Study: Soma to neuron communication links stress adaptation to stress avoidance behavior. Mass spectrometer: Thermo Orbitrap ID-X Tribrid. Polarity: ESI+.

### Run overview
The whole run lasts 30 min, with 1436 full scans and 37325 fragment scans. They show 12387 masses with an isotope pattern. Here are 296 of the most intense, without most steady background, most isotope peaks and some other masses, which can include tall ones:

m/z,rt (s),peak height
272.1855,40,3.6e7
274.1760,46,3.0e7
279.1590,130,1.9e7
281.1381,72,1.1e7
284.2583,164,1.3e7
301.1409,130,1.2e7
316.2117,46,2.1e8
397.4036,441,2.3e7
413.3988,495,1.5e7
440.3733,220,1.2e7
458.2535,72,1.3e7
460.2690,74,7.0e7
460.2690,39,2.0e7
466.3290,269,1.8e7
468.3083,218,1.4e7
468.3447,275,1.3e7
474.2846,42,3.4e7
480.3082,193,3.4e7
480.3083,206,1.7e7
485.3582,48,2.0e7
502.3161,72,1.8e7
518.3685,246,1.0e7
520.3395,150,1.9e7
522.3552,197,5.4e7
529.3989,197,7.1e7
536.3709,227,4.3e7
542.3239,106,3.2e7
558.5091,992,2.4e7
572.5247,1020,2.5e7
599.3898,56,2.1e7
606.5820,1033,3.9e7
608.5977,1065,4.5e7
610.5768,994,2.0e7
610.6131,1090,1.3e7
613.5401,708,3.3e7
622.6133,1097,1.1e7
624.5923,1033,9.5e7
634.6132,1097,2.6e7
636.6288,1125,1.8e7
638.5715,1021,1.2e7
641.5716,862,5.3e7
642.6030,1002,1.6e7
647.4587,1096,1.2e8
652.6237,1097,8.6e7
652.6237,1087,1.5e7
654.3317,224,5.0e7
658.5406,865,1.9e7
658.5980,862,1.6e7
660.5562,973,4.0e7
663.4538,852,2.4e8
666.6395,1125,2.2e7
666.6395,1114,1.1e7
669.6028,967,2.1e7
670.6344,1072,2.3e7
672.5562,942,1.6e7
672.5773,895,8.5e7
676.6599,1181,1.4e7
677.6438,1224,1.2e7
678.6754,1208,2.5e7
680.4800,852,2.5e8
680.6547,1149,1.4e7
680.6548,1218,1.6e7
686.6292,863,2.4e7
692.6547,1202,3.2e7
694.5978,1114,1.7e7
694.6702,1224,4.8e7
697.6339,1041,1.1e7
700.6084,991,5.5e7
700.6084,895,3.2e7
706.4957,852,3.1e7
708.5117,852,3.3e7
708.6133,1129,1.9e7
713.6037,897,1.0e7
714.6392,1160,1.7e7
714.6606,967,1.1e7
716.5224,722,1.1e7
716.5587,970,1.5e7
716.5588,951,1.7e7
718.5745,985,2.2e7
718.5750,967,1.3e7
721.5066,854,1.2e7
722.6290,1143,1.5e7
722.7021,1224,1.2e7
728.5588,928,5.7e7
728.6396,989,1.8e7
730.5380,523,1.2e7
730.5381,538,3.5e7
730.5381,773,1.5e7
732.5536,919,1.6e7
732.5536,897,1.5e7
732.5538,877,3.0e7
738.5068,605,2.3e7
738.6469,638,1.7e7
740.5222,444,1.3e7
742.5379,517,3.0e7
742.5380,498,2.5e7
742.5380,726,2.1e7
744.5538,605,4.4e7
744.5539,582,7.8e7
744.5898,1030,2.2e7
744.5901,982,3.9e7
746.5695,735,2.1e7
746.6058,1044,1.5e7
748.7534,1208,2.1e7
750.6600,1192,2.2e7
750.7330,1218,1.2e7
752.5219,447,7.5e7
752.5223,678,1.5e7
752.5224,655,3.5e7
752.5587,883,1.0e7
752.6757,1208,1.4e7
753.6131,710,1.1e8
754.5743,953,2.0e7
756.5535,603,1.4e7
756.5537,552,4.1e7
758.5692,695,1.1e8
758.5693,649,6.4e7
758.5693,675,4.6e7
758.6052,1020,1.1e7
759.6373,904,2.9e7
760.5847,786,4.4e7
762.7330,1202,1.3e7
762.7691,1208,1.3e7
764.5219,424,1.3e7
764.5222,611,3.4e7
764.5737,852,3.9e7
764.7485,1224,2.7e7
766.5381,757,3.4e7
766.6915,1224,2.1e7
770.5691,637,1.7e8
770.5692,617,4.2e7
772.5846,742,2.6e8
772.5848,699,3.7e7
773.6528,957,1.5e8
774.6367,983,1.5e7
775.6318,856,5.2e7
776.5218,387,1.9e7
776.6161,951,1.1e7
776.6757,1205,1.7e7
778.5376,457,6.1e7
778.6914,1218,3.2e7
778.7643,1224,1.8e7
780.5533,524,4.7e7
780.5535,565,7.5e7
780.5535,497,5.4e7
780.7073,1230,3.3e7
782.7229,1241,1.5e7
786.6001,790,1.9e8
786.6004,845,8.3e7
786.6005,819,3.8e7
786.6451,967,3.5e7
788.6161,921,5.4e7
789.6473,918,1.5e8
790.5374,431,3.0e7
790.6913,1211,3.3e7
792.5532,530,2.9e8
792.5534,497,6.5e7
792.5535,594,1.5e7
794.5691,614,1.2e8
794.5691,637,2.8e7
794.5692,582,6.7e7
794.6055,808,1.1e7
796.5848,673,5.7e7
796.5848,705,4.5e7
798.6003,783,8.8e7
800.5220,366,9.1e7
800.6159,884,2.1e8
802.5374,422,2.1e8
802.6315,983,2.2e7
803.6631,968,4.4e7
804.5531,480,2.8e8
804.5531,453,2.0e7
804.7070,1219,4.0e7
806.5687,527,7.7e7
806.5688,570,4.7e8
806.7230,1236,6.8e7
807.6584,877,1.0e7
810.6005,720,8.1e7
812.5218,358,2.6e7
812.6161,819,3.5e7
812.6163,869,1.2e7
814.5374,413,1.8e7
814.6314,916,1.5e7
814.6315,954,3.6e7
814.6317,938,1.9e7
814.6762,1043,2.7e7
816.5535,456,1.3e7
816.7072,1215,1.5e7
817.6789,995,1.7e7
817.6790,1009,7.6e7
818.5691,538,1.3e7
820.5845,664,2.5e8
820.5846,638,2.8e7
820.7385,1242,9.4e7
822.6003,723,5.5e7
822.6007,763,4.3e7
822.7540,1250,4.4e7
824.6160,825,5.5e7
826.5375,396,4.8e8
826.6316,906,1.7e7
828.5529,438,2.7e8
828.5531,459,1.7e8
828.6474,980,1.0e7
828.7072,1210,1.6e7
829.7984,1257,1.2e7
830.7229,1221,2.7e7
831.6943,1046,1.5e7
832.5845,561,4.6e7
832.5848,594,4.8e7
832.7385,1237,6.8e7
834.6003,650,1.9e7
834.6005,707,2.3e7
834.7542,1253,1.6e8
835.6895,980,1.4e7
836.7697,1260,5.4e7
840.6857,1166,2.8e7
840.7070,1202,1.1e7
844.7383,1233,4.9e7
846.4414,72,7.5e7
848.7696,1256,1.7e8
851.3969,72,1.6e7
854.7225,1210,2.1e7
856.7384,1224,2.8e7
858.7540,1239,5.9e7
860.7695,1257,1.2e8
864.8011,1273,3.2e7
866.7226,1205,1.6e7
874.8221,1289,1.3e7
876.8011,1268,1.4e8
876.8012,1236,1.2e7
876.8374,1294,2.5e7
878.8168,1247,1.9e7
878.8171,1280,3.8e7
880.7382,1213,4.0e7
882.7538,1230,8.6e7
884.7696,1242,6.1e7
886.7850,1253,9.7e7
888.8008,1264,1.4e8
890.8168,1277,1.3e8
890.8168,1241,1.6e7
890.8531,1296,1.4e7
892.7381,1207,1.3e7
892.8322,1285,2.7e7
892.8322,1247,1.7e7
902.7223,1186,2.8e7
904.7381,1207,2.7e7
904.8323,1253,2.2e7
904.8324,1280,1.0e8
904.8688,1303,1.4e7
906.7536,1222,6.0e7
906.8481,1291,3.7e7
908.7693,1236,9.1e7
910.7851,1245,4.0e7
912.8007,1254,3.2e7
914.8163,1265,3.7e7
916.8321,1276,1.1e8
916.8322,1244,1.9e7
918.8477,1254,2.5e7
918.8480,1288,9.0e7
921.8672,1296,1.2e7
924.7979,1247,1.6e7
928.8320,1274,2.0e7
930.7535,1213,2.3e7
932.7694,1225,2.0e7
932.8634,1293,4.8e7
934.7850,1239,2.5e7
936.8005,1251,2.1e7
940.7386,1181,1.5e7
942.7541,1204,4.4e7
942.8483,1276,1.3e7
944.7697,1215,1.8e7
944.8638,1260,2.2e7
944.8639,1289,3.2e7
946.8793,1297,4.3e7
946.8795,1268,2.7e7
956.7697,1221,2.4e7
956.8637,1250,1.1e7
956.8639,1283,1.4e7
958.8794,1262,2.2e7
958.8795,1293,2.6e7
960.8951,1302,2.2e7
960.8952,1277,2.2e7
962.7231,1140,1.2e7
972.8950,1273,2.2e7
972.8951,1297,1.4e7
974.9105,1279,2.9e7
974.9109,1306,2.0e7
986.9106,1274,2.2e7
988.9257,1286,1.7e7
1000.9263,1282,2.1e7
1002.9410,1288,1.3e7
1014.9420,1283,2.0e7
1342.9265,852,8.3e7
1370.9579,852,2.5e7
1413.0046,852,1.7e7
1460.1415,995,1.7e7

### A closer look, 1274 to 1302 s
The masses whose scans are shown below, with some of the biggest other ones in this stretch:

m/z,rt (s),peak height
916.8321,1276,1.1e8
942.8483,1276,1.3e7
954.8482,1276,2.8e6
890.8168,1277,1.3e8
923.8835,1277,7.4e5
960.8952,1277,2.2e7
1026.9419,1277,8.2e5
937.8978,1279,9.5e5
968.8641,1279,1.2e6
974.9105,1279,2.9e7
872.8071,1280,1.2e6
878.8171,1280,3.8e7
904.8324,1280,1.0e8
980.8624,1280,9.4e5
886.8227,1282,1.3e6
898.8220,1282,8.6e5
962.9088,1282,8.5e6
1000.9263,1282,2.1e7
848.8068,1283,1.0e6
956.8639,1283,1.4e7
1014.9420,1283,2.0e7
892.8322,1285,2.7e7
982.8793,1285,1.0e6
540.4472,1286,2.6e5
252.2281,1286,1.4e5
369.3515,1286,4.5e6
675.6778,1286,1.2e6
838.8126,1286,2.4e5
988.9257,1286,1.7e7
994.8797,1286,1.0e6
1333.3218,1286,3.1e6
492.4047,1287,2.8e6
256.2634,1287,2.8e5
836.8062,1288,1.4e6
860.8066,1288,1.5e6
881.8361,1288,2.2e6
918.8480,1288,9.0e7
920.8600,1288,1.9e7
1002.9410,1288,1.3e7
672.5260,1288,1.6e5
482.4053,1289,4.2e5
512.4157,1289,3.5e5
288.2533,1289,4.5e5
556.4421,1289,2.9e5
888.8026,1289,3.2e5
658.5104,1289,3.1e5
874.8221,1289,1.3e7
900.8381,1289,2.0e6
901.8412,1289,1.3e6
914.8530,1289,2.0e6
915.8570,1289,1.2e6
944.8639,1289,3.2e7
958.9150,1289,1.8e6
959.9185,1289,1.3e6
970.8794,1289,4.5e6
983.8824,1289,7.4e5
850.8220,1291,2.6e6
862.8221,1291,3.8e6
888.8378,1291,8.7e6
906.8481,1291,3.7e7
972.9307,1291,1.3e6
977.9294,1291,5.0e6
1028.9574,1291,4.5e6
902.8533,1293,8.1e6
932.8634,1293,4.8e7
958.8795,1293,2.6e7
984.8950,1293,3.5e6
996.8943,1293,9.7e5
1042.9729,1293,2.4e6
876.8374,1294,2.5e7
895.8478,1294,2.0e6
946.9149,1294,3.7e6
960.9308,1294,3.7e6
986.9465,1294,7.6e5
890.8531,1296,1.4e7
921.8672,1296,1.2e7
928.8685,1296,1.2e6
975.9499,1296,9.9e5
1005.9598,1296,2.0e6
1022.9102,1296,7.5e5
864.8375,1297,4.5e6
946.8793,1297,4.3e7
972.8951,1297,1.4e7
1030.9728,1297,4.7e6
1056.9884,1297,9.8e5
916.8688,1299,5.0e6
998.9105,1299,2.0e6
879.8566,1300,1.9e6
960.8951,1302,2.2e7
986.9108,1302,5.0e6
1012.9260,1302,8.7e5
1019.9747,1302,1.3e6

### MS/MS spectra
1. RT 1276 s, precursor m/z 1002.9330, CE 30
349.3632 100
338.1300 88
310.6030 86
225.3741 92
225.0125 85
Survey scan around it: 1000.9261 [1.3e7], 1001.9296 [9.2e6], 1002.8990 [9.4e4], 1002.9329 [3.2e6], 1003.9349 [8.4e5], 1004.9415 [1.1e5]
Ion formula probably C64H122NO6+. The selected precursor is its M+2 isotope peak.

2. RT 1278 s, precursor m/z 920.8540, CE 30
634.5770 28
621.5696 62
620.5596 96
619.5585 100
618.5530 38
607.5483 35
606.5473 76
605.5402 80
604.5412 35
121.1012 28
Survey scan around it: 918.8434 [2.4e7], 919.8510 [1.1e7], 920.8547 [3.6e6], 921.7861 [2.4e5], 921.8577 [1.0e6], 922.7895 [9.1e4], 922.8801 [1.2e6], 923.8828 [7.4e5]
Ion formula C58H112NO6+; adduct and structure open. The selected precursor is its M+2 isotope peak.

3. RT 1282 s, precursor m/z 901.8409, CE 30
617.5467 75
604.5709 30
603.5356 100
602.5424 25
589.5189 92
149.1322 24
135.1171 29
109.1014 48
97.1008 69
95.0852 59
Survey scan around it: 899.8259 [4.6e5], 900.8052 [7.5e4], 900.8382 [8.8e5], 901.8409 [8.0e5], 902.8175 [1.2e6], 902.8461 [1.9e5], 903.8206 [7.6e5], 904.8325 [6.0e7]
Ion formula probably C58H110NO5+. Class: Glycerolipids. The selected precursor is its M+1 isotope peak.

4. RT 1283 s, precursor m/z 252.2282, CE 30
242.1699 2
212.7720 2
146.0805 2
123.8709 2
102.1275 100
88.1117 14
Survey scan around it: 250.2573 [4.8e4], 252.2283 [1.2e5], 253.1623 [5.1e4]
Small ions: 102.1275 C6H16N+, 88.1117 C5H14N+.

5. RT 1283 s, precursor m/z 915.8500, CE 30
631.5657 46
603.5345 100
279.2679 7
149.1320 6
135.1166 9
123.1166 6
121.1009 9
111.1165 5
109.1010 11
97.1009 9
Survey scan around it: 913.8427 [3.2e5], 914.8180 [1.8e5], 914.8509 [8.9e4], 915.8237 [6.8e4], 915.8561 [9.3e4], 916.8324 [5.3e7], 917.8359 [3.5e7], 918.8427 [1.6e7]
Ion formula probably C58H111N2O5+. This ion alone may not settle the call.

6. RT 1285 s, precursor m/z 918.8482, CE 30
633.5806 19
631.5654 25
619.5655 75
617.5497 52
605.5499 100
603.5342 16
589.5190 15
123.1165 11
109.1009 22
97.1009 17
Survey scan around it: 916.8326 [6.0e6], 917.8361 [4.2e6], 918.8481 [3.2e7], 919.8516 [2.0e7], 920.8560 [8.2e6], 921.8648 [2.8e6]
[M+NH4]+ of TG 55:2, C58H108O6 (rule-based lipid annotation). Sum composition; the individual chains are not resolved.

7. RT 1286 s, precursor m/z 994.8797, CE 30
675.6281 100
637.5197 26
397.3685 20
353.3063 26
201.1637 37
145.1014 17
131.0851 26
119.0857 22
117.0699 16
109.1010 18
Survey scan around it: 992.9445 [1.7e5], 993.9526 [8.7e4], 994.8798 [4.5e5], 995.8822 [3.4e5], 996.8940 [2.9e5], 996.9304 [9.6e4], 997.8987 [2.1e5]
Ion formula C64H116NO6+; adduct and structure open. Class: Glycerolipids.

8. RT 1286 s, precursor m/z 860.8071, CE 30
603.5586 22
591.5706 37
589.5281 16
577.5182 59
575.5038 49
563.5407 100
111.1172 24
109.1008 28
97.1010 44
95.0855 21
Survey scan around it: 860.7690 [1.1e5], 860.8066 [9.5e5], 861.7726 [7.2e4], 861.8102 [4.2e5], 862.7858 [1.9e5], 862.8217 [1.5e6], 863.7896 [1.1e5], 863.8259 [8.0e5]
Fragments: 591.5706 C39H75O3+, 577.5182 C37H69O4+, 575.5038 C37H67O4+, 111.1172 C8H15+, 109.1008 C8H13+, 97.1010 C7H13+. Ion formula C55H106NO5+; adduct and structure open. Class: Glycerolipids.

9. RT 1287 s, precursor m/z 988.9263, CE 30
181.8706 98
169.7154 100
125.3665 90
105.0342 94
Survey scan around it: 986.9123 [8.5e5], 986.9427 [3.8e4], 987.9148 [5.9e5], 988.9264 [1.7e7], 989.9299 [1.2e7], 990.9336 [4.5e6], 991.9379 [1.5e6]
Ion formula probably C63H122NO6+. A better scan would help confirm this. Some main peaks are unassigned, so the spectrum may be mixed.

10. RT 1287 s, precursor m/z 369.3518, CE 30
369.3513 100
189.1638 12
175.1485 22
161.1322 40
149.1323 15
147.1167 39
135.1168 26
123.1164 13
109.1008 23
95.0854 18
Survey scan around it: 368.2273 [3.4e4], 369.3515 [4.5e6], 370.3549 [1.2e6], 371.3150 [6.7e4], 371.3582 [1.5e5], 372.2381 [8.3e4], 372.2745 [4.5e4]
Assigned product ions: 175.1485 C13H19+, 161.1322 C12H17+, 147.1167 C11H15+, 135.1168 C10H15+, 109.1008 C8H13+, 95.0854 C7H11+. Ion formula C27H45+; adduct and structure open. Class: Steroids and steroid derivatives.

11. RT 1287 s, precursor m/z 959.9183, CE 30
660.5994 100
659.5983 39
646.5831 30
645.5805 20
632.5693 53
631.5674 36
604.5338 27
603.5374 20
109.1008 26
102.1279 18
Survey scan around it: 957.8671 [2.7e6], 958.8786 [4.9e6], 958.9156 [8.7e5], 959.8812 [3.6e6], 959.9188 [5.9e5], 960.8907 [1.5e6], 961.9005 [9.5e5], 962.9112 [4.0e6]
Small ions: 109.1008 C8H13+, 102.1279 C6H16N+. The spectrum may be mixed.

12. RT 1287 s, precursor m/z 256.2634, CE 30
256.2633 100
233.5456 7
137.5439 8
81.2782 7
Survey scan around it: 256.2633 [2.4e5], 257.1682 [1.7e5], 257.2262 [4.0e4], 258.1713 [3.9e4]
Ion formula probably C16H34NO+. Possibly formed in the source.

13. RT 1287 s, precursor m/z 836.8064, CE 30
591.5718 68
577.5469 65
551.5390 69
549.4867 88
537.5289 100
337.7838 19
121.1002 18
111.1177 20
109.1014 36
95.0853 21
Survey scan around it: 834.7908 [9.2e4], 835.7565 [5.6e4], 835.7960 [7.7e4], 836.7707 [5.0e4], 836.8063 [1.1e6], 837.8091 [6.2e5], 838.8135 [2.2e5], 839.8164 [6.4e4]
Ion formula C53H106NO5+; adduct and structure open.

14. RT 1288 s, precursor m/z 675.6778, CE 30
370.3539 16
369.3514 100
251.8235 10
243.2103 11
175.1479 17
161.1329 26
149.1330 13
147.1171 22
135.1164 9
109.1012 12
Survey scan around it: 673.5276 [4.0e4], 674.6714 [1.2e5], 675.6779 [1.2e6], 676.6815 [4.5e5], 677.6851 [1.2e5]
Formula candidates: C44H87N2O2+, score 0.28. Small ions: 135.1164 C10H15+, 109.1012 C8H13+.

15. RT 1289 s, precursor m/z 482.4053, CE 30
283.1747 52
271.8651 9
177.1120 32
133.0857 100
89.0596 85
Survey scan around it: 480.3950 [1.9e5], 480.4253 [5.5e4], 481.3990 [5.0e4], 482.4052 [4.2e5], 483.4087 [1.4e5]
Tentatively CCCCCCCCCCCCCOCCOCCOCCOCCOCCOCCO or a related isomer (C25H52O7, [M+NH4]+). Class: Organooxygen compounds.
Structure candidates for C25H52O7 [M+NH4]+, most likely first:
CCCCCCCCCCCCCOCCOCCOCCOCCOCCOCCO (0.32)
not listed (0.68)

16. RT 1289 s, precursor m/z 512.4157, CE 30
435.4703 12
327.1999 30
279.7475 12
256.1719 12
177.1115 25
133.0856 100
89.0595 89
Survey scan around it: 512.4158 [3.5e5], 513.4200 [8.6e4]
C26H58NO8+; most likely C26H54O8 as [M+NH4]+. No structure assigned. Class: Organooxygen compounds.

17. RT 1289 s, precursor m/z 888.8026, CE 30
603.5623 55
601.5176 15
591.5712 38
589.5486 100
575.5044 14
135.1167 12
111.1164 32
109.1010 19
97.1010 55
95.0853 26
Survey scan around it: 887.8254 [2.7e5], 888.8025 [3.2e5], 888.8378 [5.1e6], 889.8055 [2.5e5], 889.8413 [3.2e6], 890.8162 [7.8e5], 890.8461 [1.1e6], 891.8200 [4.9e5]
Fragments: 591.5712 C39H75O3+, 111.1164 C8H15+, 97.1010 C7H13+. Ion formula probably C56H106NO6+. Class: Glycerolipids. The spectrum may be mixed.

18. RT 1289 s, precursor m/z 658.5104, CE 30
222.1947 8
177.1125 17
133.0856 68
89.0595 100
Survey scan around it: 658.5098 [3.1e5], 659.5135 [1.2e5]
C33H72NO11+; most likely C33H68O11 as [M+NH4]+. No structure assigned. Class: Organooxygen compounds.

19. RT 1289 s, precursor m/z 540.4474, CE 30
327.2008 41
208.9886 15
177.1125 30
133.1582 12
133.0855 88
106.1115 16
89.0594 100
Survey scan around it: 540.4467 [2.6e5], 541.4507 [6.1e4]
Tentatively CCCCCCCCCCCCCCOCCOCCOCCOCCOCCOCCOCCO or a related isomer (C28H58O8, [M+NH4]+). Class: Organooxygen compounds.

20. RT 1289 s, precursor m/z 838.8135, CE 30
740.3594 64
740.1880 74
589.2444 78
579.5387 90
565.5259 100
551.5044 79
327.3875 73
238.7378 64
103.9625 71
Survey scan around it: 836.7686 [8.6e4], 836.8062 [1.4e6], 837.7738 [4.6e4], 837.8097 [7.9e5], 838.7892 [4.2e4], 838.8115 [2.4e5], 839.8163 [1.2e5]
Ion formula probably C53H106NO5+. The selected precursor is its M+2 isotope peak.

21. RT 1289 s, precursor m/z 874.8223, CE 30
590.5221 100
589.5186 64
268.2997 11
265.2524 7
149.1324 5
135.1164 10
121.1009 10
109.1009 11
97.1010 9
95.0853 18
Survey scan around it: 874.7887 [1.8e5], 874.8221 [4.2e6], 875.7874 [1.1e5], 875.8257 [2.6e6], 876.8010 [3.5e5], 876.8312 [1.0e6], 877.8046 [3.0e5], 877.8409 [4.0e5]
Ion formula probably C56H108NO5+. A better scan would help confirm this.

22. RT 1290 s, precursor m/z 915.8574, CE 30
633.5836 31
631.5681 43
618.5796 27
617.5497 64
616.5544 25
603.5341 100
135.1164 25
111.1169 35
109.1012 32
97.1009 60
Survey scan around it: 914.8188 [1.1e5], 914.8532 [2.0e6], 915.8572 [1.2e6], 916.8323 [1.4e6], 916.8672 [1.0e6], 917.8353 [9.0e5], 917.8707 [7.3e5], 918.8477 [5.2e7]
Ion formula probably C59H112NO5+. The selected precursor is its M+1 isotope peak.

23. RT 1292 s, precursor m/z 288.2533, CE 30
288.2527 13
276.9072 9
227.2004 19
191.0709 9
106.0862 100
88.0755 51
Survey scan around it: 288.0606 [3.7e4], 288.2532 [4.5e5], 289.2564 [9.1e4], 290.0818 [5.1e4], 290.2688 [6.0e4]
[M+H]+ of C16H33NO3: Lauryl diethanolamide, CCCCCCCCCCCC(=O)N(CCO)CCO, or an isomer much like it. Class: Fatty Acyls.
Structure candidates for C16H33NO3 [M+H]+, most likely first:
Lauryl diethanolamide, CCCCCCCCCCCC(=O)N(CCO)CCO (0.16)
not listed (0.84)

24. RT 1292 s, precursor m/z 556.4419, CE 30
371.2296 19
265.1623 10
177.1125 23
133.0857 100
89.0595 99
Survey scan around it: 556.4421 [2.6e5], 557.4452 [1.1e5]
[M+NH4]+ of C28H58O9; probably Octaethylene glycol monododecyl ether, CCCCCCCCCCCCOCCOCCOCCOCCOCCOCCOCCOCCO or a near isomer. Class: Organooxygen compounds.

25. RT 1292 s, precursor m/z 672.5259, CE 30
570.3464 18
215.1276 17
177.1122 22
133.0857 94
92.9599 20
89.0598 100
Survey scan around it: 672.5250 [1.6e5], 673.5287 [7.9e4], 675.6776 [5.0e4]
Peaks explained: 215.1276 C11H19O4+, 177.1122 C8H17O4+, 133.0857 C6H13O3+, 89.0598 C4H9O2+. C34H74NO11+; most likely C34H70O11 as [M+NH4]+. No structure assigned. Class: Organooxygen compounds.
Structure candidates for C34H70O11 [M+NH4]+, most likely first:
CCCCCCCCCCCCCCOCCOCCOCCOCCOCCOCCOCCOCCOCCOCCO (0.28)
CCCCCCCCCCCCC(C)OCCOCCOCCOCCOCCOCCOCCOCCOCCOCCO (in silico) (0.05)
not listed (0.67)

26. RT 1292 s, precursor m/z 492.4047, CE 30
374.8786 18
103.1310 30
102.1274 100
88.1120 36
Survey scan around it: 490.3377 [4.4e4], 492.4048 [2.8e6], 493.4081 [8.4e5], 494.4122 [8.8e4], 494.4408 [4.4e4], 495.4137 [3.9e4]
Ion formula probably C30H54NO4+.

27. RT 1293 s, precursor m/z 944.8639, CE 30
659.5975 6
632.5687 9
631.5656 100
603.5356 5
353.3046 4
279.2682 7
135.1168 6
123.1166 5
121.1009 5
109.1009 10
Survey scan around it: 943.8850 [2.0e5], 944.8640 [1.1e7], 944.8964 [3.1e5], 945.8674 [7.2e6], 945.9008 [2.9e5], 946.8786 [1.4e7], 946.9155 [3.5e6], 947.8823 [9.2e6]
Lipid: TG 57:3 (C60H110O6, [M+NH4]+). Only the total of carbons and double bonds is known.

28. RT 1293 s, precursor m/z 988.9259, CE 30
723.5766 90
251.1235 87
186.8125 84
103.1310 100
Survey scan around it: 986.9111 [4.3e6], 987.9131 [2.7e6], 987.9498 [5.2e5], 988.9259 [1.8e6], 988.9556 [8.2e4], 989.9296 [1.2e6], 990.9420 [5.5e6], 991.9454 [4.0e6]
Ion formula probably C63H122NO6+. A better scan would help confirm this. Some main peaks are unassigned, so the spectrum may be mixed.

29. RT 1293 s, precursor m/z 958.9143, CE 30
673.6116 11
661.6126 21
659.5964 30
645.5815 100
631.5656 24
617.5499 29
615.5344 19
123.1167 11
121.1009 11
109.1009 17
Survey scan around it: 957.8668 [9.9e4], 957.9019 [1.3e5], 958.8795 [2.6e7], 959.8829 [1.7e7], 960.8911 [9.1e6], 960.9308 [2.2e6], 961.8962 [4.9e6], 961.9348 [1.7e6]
Small ions: 123.1167 C9H15+, 121.1009 C9H13+, 109.1009 C8H13+. The spectrum may be mixed.

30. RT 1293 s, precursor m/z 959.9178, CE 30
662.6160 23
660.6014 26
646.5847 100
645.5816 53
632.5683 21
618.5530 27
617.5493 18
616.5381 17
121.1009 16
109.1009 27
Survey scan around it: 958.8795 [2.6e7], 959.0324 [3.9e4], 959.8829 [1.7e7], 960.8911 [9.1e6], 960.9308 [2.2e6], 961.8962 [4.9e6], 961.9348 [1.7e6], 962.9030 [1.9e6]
Small ions: 121.1009 C9H13+, 109.1009 C8H13+. The spectrum may be mixed.

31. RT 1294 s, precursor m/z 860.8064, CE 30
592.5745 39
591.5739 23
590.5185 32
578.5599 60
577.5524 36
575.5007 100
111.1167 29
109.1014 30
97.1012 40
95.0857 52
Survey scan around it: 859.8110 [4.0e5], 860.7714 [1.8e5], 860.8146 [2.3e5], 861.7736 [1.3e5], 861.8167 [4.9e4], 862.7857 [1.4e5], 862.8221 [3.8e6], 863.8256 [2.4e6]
Ion formula probably C55H106NO5+.

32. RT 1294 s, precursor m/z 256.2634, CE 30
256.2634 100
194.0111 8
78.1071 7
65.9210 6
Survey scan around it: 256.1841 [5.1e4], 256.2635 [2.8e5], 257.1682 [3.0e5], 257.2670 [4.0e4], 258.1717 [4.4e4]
Ion formula probably C16H34NO+. Possibly formed in the source.

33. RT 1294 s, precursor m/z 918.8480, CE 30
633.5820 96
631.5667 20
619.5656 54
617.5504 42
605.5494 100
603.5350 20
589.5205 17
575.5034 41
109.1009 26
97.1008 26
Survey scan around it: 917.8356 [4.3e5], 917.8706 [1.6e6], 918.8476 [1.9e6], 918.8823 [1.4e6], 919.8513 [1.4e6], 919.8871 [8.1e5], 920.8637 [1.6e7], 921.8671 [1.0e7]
Fragment formulas: 633.5820 C41H77O4+, 619.5656 C40H75O4+, 617.5504 C40H73O4+, 605.5494 C39H73O4+. triacylglycerol; TG 55:2; C58H108O6; [M+NH4]+.

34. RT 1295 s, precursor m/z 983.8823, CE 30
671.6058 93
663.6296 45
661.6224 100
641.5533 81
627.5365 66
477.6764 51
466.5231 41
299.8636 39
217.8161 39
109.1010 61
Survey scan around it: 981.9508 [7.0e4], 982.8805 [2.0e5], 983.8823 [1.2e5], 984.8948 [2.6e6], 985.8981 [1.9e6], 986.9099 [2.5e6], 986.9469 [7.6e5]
Ion formula probably C63H116NO6+. The selected precursor is its M+1 isotope peak.

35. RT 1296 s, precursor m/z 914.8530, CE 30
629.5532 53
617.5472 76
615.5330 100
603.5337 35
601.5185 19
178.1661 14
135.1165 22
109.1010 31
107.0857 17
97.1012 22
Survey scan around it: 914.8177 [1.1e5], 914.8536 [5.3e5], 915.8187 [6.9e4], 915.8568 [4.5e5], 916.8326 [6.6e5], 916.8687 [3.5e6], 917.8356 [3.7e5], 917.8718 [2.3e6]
Ion formula probably C59H112NO5+.

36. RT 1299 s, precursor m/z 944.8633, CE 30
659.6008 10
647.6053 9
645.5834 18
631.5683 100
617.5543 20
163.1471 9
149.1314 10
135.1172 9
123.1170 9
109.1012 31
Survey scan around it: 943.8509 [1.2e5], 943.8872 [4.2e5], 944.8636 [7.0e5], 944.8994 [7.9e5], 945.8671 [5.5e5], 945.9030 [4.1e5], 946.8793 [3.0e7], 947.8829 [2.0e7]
Ion formula C60H114NO6+; adduct and structure open. A better scan would help confirm this. The spectrum may be mixed.

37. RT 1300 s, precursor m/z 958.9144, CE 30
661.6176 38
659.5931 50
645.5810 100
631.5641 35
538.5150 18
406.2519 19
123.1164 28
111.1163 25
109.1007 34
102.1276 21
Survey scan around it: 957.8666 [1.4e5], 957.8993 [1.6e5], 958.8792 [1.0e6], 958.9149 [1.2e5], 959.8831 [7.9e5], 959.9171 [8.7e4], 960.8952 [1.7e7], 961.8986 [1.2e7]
Small ions: 123.1164 C9H15+, 111.1163 C8H15+, 109.1007 C8H13+, 102.1276 C6H16N+. The spectrum may be mixed.

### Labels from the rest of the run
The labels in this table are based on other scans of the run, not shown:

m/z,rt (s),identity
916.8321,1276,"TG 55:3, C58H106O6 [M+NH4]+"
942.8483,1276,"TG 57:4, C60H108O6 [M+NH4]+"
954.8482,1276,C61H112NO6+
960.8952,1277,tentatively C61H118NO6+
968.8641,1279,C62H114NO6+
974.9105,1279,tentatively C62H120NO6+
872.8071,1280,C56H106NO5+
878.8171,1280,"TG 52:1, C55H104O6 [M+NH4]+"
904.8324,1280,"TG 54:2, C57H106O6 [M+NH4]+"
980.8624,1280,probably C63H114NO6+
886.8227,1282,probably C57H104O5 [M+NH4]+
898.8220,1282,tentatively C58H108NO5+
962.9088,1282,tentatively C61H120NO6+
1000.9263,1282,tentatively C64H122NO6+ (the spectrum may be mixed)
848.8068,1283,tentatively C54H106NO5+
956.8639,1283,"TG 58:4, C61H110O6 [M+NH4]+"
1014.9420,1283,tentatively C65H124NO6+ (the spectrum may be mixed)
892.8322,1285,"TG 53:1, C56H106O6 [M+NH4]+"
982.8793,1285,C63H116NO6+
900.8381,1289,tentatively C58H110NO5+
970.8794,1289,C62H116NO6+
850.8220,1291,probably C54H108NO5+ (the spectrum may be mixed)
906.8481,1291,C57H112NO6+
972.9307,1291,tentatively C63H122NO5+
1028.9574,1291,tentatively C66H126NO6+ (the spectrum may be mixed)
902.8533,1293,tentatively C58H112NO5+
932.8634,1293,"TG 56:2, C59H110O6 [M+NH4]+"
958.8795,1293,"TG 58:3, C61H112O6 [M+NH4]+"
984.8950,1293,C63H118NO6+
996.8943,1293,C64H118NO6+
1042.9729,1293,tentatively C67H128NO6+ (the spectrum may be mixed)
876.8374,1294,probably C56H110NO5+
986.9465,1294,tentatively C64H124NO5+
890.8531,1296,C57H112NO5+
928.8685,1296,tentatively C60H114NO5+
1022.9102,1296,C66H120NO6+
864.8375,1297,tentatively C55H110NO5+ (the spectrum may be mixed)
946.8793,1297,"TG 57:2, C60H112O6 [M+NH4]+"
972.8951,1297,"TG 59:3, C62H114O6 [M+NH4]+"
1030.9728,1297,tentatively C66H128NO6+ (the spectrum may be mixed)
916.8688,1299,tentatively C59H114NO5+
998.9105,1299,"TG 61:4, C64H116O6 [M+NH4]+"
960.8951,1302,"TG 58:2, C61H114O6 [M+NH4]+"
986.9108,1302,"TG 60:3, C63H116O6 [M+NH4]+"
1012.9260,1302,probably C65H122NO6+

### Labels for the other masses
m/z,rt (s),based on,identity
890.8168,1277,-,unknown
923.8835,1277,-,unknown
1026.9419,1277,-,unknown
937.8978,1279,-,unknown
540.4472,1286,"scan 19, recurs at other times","tentatively CCCCCCCCCCCCCCOCCOCCOCCOCCOCCOCCOCCO or an isomer, C28H58O8 [M+NH4]+, usually a lab contaminant (perhaps background, or a peak's tail)"
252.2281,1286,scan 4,unknown
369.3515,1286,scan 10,C27H45+
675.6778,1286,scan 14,unknown
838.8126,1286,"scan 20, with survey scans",probably an isotope peak of 836.8062
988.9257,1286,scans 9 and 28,tentatively C63H122NO6+ (the spectrum may be mixed)
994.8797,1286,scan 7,C64H116NO6+
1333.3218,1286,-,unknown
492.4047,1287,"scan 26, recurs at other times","tentatively C30H54NO4+ (perhaps background, or a peak's tail)"
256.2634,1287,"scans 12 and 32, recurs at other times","tentatively C16H34NO+ (perhaps background, or a peak's tail)"
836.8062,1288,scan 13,probably C53H106NO5+
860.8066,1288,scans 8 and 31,C55H106NO5+
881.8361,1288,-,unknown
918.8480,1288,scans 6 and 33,"TG 55:2, C58H108O6 [M+NH4]+"
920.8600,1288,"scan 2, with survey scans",probably an isotope peak of 918.8480
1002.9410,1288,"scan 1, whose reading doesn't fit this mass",unknown
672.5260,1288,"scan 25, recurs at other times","probably C34H70O11 [M+NH4]+ (perhaps background, or a peak's tail)"
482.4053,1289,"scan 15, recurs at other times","tentatively CCCCCCCCCCCCCOCCOCCOCCOCCOCCOCCO or an isomer, C25H52O7 [M+NH4]+, usually a lab contaminant (perhaps background, or a peak's tail)"
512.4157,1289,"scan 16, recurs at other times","probably C26H54O8 [M+NH4]+ (perhaps background, or a peak's tail)"
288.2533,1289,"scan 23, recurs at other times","Lauryl diethanolamide or an isomer, C16H33NO3 [M+H]+, usually a lab contaminant (perhaps background, or a peak's tail)"
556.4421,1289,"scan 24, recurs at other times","likely Octaethylene glycol monododecyl ether or an isomer, C28H58O9 [M+NH4]+, usually a lab contaminant (perhaps background, or a peak's tail)"
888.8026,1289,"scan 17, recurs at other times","tentatively C56H106NO6+ (the spectrum may be mixed) (perhaps background, or a peak's tail)"
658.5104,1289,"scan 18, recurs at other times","probably C33H68O11 [M+NH4]+ (perhaps background, or a peak's tail)"
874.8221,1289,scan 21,tentatively C56H108NO5+
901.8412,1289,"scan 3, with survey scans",probably an isotope peak of 900.8381
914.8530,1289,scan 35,tentatively C59H112NO5+
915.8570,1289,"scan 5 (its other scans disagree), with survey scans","probably an isotope peak of 914.8530, and not the ion that its scan alone suggests"
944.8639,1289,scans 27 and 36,"TG 57:3, C60H110O6 [M+NH4]+"
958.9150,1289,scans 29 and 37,unknown
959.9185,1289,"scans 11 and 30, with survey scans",probably an isotope peak of 958.9150
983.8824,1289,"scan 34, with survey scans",probably an isotope peak of 982.8793
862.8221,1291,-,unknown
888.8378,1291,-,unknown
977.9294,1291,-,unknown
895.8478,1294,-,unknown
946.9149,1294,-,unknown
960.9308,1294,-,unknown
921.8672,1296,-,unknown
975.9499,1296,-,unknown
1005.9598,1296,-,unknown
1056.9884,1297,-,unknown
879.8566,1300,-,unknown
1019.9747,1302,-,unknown